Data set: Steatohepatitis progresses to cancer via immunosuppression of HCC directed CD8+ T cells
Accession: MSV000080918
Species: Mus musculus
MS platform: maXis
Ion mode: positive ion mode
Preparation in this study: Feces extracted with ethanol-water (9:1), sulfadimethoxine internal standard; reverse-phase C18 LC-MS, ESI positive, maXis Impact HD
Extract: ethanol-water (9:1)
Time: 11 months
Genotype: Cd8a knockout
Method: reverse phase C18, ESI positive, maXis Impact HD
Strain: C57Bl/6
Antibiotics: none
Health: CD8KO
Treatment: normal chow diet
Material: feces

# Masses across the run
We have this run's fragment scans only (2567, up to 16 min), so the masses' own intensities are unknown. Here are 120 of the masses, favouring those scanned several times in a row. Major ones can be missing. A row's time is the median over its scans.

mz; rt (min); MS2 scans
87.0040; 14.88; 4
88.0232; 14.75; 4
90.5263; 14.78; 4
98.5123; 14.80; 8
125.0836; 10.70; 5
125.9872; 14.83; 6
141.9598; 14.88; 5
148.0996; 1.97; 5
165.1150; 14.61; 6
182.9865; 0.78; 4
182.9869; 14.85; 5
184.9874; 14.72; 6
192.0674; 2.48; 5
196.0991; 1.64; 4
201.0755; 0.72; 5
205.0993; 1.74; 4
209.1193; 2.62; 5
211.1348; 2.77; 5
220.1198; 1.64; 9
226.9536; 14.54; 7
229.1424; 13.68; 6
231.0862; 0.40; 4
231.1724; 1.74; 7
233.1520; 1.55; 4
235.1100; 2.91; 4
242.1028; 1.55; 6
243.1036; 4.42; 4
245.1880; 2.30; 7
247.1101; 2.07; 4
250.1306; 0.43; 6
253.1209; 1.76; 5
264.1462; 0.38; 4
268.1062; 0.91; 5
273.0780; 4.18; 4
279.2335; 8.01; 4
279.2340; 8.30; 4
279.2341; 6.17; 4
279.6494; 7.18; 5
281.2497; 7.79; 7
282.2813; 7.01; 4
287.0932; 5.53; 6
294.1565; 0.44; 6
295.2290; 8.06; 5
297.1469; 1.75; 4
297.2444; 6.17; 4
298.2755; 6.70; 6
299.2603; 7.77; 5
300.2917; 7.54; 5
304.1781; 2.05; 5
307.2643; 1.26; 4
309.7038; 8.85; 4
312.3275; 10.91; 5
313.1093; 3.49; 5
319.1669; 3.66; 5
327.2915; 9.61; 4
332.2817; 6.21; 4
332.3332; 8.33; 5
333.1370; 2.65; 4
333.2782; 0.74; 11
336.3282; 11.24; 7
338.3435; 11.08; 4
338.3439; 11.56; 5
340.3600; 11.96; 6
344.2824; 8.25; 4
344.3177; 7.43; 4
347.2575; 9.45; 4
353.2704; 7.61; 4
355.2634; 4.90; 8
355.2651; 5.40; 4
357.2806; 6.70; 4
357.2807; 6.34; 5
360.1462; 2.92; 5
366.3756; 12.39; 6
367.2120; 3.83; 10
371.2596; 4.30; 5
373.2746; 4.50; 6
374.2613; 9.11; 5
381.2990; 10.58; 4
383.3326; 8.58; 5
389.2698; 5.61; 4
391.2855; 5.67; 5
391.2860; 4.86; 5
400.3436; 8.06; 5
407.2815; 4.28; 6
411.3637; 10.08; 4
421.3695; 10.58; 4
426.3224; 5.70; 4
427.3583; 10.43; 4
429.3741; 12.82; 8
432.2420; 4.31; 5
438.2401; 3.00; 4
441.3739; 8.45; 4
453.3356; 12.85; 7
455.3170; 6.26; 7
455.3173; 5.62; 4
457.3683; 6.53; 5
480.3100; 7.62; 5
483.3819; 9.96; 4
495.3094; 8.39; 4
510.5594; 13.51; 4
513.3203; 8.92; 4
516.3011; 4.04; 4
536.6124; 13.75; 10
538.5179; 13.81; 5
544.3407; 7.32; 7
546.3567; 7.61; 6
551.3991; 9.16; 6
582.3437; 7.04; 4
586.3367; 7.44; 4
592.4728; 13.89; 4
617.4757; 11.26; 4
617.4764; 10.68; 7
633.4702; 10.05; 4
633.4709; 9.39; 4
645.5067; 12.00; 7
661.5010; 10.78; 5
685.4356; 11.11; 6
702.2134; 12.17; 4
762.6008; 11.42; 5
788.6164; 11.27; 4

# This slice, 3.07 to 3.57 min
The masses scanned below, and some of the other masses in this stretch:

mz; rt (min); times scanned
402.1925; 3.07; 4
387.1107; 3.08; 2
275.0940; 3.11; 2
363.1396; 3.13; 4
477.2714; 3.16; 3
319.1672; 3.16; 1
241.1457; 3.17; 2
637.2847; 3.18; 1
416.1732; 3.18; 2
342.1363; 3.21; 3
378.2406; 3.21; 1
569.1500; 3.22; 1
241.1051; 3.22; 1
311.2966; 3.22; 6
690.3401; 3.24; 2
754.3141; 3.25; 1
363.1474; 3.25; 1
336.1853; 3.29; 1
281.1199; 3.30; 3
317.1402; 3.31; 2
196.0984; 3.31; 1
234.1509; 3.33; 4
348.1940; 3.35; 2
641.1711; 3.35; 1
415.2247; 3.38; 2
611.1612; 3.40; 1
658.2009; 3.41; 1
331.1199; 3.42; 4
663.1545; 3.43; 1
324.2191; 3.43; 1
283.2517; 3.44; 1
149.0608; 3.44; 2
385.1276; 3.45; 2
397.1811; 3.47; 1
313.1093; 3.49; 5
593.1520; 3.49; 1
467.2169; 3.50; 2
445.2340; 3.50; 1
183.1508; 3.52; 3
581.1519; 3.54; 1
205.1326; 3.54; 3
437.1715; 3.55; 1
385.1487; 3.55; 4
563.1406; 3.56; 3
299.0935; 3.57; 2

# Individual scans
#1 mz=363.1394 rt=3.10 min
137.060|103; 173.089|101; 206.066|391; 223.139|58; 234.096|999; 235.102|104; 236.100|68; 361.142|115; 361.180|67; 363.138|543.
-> Tentative composition C18H23N2O4S+. This scan alone may not settle the call.
Annotated peaks:
  363.138: C18H23N2O4S+ (precursor)
  234.096: C13H16NOS+ (loss of C5H7NO3)
  206.066: C11H12NOS+ (loss of C7H11NO3)
  137.060: C8H9O2+

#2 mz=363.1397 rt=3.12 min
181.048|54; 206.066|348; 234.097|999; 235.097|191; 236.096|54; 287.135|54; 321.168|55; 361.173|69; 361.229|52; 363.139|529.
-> Tentative composition C18H23N2O4S+. This scan alone may not settle the call.
Annotated peaks:
  363.139: C18H23N2O4S+ (precursor)
  236.096: C9H18NO4S+ (loss of C9H5N)
  235.097: C13H15O4+ (loss of C5H8N2S)
  234.097: C13H16NOS+ (loss of C5H7NO3)
  206.066: C11H12NOS+ (loss of C7H11NO3)

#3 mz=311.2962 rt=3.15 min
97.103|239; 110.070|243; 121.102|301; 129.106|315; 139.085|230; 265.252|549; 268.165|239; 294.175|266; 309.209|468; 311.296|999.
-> Tentative composition C20H39O2+. Much of the strong signal is not assigned to this ion.

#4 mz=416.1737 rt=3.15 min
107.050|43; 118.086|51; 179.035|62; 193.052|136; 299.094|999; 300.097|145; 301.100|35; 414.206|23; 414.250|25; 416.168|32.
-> Composition C22H26NO7+; not identified further.
Annotated peaks:
  416.168: C22H26NO7+ (precursor)
  299.094: C17H15O5+ (loss of C5H11NO2)
  193.052: C10H9O4+
  179.035: C9H7O4+
  118.086: C5H12NO2+
  107.050: C7H7O+

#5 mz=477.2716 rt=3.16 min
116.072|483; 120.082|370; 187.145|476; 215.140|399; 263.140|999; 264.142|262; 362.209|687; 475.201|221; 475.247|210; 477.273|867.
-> Tentative composition C24H37N4O6+. This scan alone may not settle the call.
Annotated peaks:
  477.273: C24H37N4O6+ (precursor)
  362.209: C19H28N3O4+ (loss of C5H9NO2)
  263.140: C14H19N2O3+
  215.140: C10H19N2O3+
  187.145: C9H19N2O2+
  120.082: C8H10N+
  116.072: C5H10NO2+

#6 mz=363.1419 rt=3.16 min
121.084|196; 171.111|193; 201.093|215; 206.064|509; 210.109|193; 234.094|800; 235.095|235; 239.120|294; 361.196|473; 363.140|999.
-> Tentative composition C18H23N2O4S+. This scan alone may not settle the call.
Annotated peaks:
  363.140: C18H23N2O4S+ (precursor)
  239.120: C15H15N2O+ (loss of C3H8O3S)
  206.064: C11H12NOS+ (loss of C7H11NO3)
  201.093: C13H13O2+ (loss of C5H10N2O2S)

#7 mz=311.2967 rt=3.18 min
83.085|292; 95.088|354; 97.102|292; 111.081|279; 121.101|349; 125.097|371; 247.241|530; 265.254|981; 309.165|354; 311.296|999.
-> Probably FA 18:1 ethyl ester, C20H38O2, as [M+H]+.

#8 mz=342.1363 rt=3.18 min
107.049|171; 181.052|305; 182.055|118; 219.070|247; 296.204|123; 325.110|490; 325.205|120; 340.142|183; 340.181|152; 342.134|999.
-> Neutral losses: NH3 to 325.110. Ranked ion formulas (unconfirmed): C14H25NNaO5S+, score 0.23.

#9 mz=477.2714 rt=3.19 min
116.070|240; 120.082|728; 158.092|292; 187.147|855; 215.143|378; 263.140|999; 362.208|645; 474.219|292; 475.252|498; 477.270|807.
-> Tentative composition C24H37N4O6+. This scan alone may not settle the call.
Annotated peaks:
  477.270: C24H37N4O6+ (precursor)
  362.208: C19H28N3O4+ (loss of C5H9NO2)
  263.140: C14H19N2O3+
  215.143: C15H19O+
  158.092: C6H12N3O2+
  120.082: C8H10N+

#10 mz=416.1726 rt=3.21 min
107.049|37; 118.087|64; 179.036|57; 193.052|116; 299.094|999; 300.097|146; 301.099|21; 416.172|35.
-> Composition C22H26NO7+; not identified further.
Annotated peaks:
  416.172: C22H26NO7+ (precursor)
  299.094: C17H15O5+ (loss of C5H11NO2)
  193.052: C10H9O4+
  179.036: C9H7O4+
  118.087: C5H12NO2+

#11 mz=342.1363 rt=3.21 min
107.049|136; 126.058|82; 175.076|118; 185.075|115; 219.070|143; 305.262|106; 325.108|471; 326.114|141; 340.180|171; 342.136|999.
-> Neutral losses: NH3 to 325.108.

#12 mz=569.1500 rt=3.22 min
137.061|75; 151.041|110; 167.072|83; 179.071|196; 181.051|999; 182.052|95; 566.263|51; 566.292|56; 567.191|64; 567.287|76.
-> Likely formula C25H28O15 ([M+H]+, ion C25H29O15+).
Structure candidates for C25H28O15 [M+H]+, most likely first:
  Tarenninoside A, COc1cc(C(=O)OCC2OC(OC3OC=C(C(=O)O)C4CC=C(C(=O)O)C34)C(O)C(O)C2O)cc(OC)c1O, p=0.10
  not listed, p=0.90
Annotated peaks:
  181.051: C9H9O4+
  179.071: C10H11O3+
  167.072: C9H11O3+
  151.041: C8H7O3+
  137.061: C8H9O2+

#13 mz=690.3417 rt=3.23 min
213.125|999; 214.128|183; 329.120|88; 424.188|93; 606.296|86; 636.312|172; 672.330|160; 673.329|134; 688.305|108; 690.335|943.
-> Neutral losses: H2O to 672.330, 3 H2O to 636.312. Ranked ion formulas (unconfirmed): C39H46F2N3O6+, score 0.48; C40H50FNO6P+, score 0.48.

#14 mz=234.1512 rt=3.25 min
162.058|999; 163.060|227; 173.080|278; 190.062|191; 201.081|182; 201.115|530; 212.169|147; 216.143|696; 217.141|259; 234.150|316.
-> Tentative composition C14H20NO2+.

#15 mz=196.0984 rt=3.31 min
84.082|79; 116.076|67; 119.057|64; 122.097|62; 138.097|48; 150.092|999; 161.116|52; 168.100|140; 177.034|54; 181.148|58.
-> Neutral losses: CH2O2 to 150.092. Ranked ion formulas (unconfirmed): C10H14NO3+, score 0.84. If right, neutral C10H13NO3, [M+H]+. Assuming C10H14NO3+: fragments: 150.092 C9H12NO+, 122.097 C8H12N+, 84.082 C5H10N+.

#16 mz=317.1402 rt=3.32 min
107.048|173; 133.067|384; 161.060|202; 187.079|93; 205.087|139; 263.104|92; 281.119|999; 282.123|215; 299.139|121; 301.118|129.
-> Likely formula C18H20O5 ([M+H]+, ion C18H21O5+).
Annotated peaks:
  281.119: C18H17O3+ (loss of 2 H2O)
  205.087: C12H13O3+ (loss of C6H8O2)
  161.060: C10H9O2+ (loss of C8H12O3)
  133.067: C9H9O+ (loss of C9H12O4)
  107.048: C7H7O+

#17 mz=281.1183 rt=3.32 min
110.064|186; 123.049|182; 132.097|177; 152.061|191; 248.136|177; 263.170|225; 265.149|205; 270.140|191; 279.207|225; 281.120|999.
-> Composition C18H17O3+; not identified further. This scan alone may not settle the call. Much of the strong signal is not assigned to this ion.

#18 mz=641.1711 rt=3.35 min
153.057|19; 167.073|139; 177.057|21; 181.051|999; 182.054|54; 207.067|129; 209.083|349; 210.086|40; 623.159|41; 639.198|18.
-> Tentative composition C28H33O17+.
Annotated peaks:
  623.159: C28H31O16+ (loss of H2O)
  209.083: C11H13O4+
  207.067: C11H11O4+
  181.051: C9H9O4+
  167.073: C9H11O3+

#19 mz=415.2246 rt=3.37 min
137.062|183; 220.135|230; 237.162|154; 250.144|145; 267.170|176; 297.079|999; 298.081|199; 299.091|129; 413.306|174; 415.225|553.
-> Tentative composition C23H31N2O5+. This scan alone may not settle the call.

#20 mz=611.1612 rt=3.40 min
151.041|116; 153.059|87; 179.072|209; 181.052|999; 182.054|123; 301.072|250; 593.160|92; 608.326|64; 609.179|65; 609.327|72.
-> Tentative composition C27H31O16+.
Annotated peaks:
  593.160: C27H29O15+ (loss of H2O)
  301.072: C16H13O6+
  181.052: C9H9O4+
  179.072: C10H11O3+
  151.041: C8H7O3+

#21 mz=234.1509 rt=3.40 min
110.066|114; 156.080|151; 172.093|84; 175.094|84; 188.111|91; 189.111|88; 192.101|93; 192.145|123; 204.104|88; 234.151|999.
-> Composition C14H20NO2+; not identified further. This scan alone may not settle the call.

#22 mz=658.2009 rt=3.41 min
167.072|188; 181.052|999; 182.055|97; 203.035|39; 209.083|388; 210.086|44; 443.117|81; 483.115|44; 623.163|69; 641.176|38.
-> Tentative composition C28H36NO17+.
Annotated peaks:
  623.163: C28H31O16+ (loss of H2O + NH3)
  483.115: C21H23O13+ (loss of C7H13NO4)
  443.117: C19H23O12+
  209.083: C11H13O4+
  181.052: C9H9O4+
  167.072: C9H11O3+

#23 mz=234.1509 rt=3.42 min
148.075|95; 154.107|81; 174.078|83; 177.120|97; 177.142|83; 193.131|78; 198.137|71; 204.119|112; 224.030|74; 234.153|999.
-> Tentative composition C14H20NO2+.

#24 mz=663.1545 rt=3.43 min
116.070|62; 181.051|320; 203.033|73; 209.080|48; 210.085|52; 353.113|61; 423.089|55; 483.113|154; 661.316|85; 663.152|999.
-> Tentative composition C28H32NaO17+.
Annotated peaks:
  663.152: C28H32NaO17+ (precursor)
  423.089: C17H20NaO11+
  181.051: C9H9O4+

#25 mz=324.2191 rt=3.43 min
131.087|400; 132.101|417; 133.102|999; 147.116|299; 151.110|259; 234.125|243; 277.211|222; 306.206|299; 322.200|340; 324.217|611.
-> Likely formula C18H29NO4 ([M+H]+, ion C18H30NO4+).

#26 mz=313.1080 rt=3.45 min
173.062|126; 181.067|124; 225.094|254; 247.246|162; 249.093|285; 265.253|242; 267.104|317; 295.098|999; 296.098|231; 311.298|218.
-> Likely formula C18H16O5 ([M+H]+, ion C18H17O5+).
Annotated peaks:
  295.098: C18H15O4+ (loss of H2O)
  267.104: C17H15O3+ (loss of CH2O2)
  249.093: C17H13O2+ (loss of CH2O2 + H2O)
  225.094: C15H13O2+ (loss of C3H4O3)
  181.067: C13H9O+ (loss of C5H8O4)
  173.062: C11H9O2+ (loss of C7H8O3)

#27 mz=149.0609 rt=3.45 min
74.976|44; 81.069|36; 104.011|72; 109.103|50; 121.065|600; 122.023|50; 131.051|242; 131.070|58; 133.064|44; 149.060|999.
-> Likely formula C9H8O2 ([M+H]+, ion C9H9O2+).
Structure candidates for C9H8O2 [M+H]+, most likely first:
  tricyclo[3.3.1.01,3]non-6-ene-8,9-dione, O=C1C=CC2CC3CC13C2=O, p=0.05
  2,7a-dihydro-1H-indene-4,7-dione, O=C1C=CC(=O)C2CCC=C12, p=0.04
  4-[(E)-prop-1-enyl]cyclohexa-3,5-diene-1,2-dione, CC=CC1=CC(=O)C(=O)C=C1, p=0.03
  not listed, p=0.88
Annotated peaks:
  149.060: C9H9O2+ (precursor)
  131.051: C9H7O+ (loss of H2O)
  121.065: C8H9O+ (loss of CO)

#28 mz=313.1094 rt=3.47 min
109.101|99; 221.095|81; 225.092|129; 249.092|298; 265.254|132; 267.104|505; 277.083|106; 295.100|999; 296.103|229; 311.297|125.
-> Composition C18H17O5+; not identified further. This scan alone may not settle the call.
Annotated peaks:
  295.100: C18H15O4+ (loss of H2O)
  267.104: C17H15O3+ (loss of CH2O2)
  249.092: C17H13O2+ (loss of CH2O2 + H2O)
  225.092: C15H13O2+ (loss of C3H4O3)
  221.095: C16H13O+ (loss of C2H4O4)

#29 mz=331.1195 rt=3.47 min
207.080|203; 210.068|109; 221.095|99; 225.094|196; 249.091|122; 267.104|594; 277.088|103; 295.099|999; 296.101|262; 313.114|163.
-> Likely formula C18H18O6 ([M+H]+, ion C18H19O6+).
Structure candidates for C18H18O6 [M+H]+, most likely first:
  O=C(O)CCc1ccc(O)c(-c2cc(CCC(=O)O)ccc2O)c1, p=0.25
  O=C(O)CCc1ccc(Oc2cc(CCC(=O)O)ccc2O)cc1, p=0.08
  not listed, p=0.67
Annotated peaks:
  295.099: C18H15O4+ (loss of 2 H2O)
  277.088: C18H13O3+ (loss of 3 H2O)
  267.104: C17H15O3+ (loss of CH2O2 + H2O)
  249.091: C17H13O2+
  225.094: C15H13O2+ (loss of C3H6O4)
  221.095: C16H13O+ (loss of C2H6O5)
  207.080: C15H11O+ (loss of C3H8O5)

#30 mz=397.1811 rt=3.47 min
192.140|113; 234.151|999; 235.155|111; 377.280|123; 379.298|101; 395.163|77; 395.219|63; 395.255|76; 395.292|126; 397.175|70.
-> Tentative composition C19H29N2O5S+. Class: Carboxylic acids and derivatives. This scan alone may not settle the call.
Annotated peaks:
  192.140: C12H18NO+

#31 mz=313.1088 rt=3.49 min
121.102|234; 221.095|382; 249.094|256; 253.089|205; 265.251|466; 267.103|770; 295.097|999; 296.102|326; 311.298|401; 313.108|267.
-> Neutral losses: H2O to 295.097, CH2O2 to 267.103, C2H4O2 to 253.089, CH2O2 + H2O to 249.094. Low-mass fragments fit 121.102 C9H13+.

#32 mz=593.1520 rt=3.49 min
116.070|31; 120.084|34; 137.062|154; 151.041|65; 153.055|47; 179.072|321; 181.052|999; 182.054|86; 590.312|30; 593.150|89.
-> Tentative composition C27H29O15+.
Annotated peaks:
  593.150: C27H29O15+ (precursor)
  181.052: C9H9O4+
  179.072: C10H11O3+
  153.055: C8H9O3+
  151.041: C8H7O3+
  137.062: C8H9O2+

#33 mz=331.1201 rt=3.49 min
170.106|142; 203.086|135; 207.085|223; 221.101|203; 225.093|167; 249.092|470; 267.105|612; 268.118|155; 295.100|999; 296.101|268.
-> Tentative composition C18H19O6+.
Annotated peaks:
  295.100: C18H15O4+ (loss of 2 H2O)
  267.105: C17H15O3+ (loss of CH2O2 + H2O)
  249.092: C17H13O2+
  225.093: C15H13O2+ (loss of C3H6O4)
  203.086: C16H11+

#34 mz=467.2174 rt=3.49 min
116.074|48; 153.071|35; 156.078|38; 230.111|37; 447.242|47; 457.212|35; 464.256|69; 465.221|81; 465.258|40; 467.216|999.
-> Composition C24H32N2NaO6+; not identified further. Another ion of the same compound would help confirm this.

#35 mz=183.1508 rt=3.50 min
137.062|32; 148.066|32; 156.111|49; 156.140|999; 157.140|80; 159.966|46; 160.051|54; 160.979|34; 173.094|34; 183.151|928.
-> Likely formula C10H18N2O ([M+H]+, ion C10H19N2O+). This scan alone may not settle the call.
Annotated peaks:
  183.151: C10H19N2O+ (precursor)
  156.140: C9H18NO+ (loss of HCN)

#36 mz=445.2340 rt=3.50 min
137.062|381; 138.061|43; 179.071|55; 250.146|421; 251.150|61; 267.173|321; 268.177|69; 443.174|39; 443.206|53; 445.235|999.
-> [M+H]+ of C24H32N2O6; best candidate, uncertain: JBIR-94, COc1cc(CCC(=O)NCCCCNC(=O)CCc2ccc(O)c(OC)c2)ccc1O. Class: Phenols.
Structure candidates for C24H32N2O6 [M+H]+, most likely first:
  JBIR-94, COc1cc(CCC(=O)NCCCCNC(=O)CCc2ccc(O)c(OC)c2)ccc1O, p=0.62
  not listed, p=0.38
Annotated peaks:
  445.235: C24H33N2O6+ (precursor)
  250.146: C14H20NO3+ (loss of C10H13NO3)
  179.071: C10H11O3+
  137.062: C8H9O2+

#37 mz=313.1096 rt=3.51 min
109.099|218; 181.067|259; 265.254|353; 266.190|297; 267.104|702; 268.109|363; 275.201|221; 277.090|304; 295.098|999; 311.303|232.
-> Neutral losses: H2O to 295.098, 2 H2O to 277.090, CH2O2 to 267.104, C5H8O4 to 181.067.

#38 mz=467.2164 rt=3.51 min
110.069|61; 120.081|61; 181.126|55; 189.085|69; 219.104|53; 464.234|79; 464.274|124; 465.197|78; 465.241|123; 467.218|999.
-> Comes out with scan 36, and the two masses fit one molecule, C24H32N2O6, as [M+H]+ there and [M+Na]+ here. So this ion is probably C24H32N2NaO6+.

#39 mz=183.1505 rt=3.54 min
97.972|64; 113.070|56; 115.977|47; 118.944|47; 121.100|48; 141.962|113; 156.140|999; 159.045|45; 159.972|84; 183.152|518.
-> Likely formula C10H18N2O ([M+H]+, ion C10H19N2O+).
Structure candidates for C10H18N2O [M+H]+, most likely first:
  2-methyl-2-(oxolan-2-ylmethylamino)butanenitrile, CCC(C)(C#N)NCC1CCCO1, p=0.04
  2-(oxolan-2-ylmethylamino)pentanenitrile, CCCC(C#N)NCC1CCCO1, p=0.03
  CN(CC1CCCO1)C(C)(C)C#N, p=0.03
  not listed, p=0.90
Annotated peaks:
  183.152: C10H19N2O+ (precursor)
  156.140: C9H18NO+ (loss of HCN)
  121.100: C9H13+ (loss of CH6N2O)
  113.070: C5H9N2O+ (loss of C5H10)

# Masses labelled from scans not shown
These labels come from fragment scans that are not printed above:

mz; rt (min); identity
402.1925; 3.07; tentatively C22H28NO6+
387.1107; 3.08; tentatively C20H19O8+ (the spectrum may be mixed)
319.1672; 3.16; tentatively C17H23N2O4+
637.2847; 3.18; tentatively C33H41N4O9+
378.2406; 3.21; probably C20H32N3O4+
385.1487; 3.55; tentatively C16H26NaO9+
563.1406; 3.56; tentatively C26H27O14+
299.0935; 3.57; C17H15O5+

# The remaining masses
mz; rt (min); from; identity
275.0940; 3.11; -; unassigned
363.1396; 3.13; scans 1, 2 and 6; tentatively C18H23N2O4S+
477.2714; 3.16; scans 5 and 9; tentatively C24H37N4O6+
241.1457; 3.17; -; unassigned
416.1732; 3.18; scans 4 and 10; C22H26NO7+
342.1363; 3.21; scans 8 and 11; unassigned
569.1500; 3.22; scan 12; probably C25H28O15 [M+H]+
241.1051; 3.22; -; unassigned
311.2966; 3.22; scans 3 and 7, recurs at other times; likely FA 18:1 ethyl ester, C20H38O2 [M+H]+ (perhaps background, or a peak's tail)
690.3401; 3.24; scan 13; unassigned
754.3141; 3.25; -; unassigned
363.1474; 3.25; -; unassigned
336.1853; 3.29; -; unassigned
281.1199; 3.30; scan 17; probably C18H17O3+ (the spectrum may be mixed)
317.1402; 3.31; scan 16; probably C18H20O5 [M+H]+
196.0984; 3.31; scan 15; unassigned
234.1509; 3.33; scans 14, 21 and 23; tentatively C14H20NO2+
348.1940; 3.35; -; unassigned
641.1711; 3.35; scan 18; tentatively C28H33O17+
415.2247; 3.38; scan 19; tentatively C23H31N2O5+
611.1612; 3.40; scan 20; tentatively C27H31O16+
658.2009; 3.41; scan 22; tentatively C28H36NO17+
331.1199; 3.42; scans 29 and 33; probably C18H18O6 [M+H]+
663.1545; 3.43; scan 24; tentatively C28H32NaO17+
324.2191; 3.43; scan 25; probably C18H29NO4 [M+H]+
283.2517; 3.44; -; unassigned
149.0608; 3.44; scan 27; probably C9H8O2 [M+H]+
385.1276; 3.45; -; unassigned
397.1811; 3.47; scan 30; tentatively C19H29N2O5S+
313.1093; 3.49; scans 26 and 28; probably C18H16O5 [M+H]+
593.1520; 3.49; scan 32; tentatively C27H29O15+
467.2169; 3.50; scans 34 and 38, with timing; probably [M+Na]+ of the molecule that gives 445.2340 (tentatively JBIR-94)
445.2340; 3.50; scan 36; tentatively JBIR-94, C24H32N2O6 [M+H]+
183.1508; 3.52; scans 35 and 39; probably C10H18N2O [M+H]+
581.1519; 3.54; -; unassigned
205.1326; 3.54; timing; probably [M+Na]+ of the molecule that gives 183.1508 (C10H18N2O)
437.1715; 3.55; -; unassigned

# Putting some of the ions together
- At 3.50 min, 2 masses probably come from one molecule, tentatively JBIR-94 (C24H32N2O6): 445.2340 [M+H]+ and 467.2169 [M+Na]+.
- At 3.52 min, 2 masses probably come from one molecule, C10H18N2O: 183.1508 [M+H]+ and 205.1326 [M+Na]+.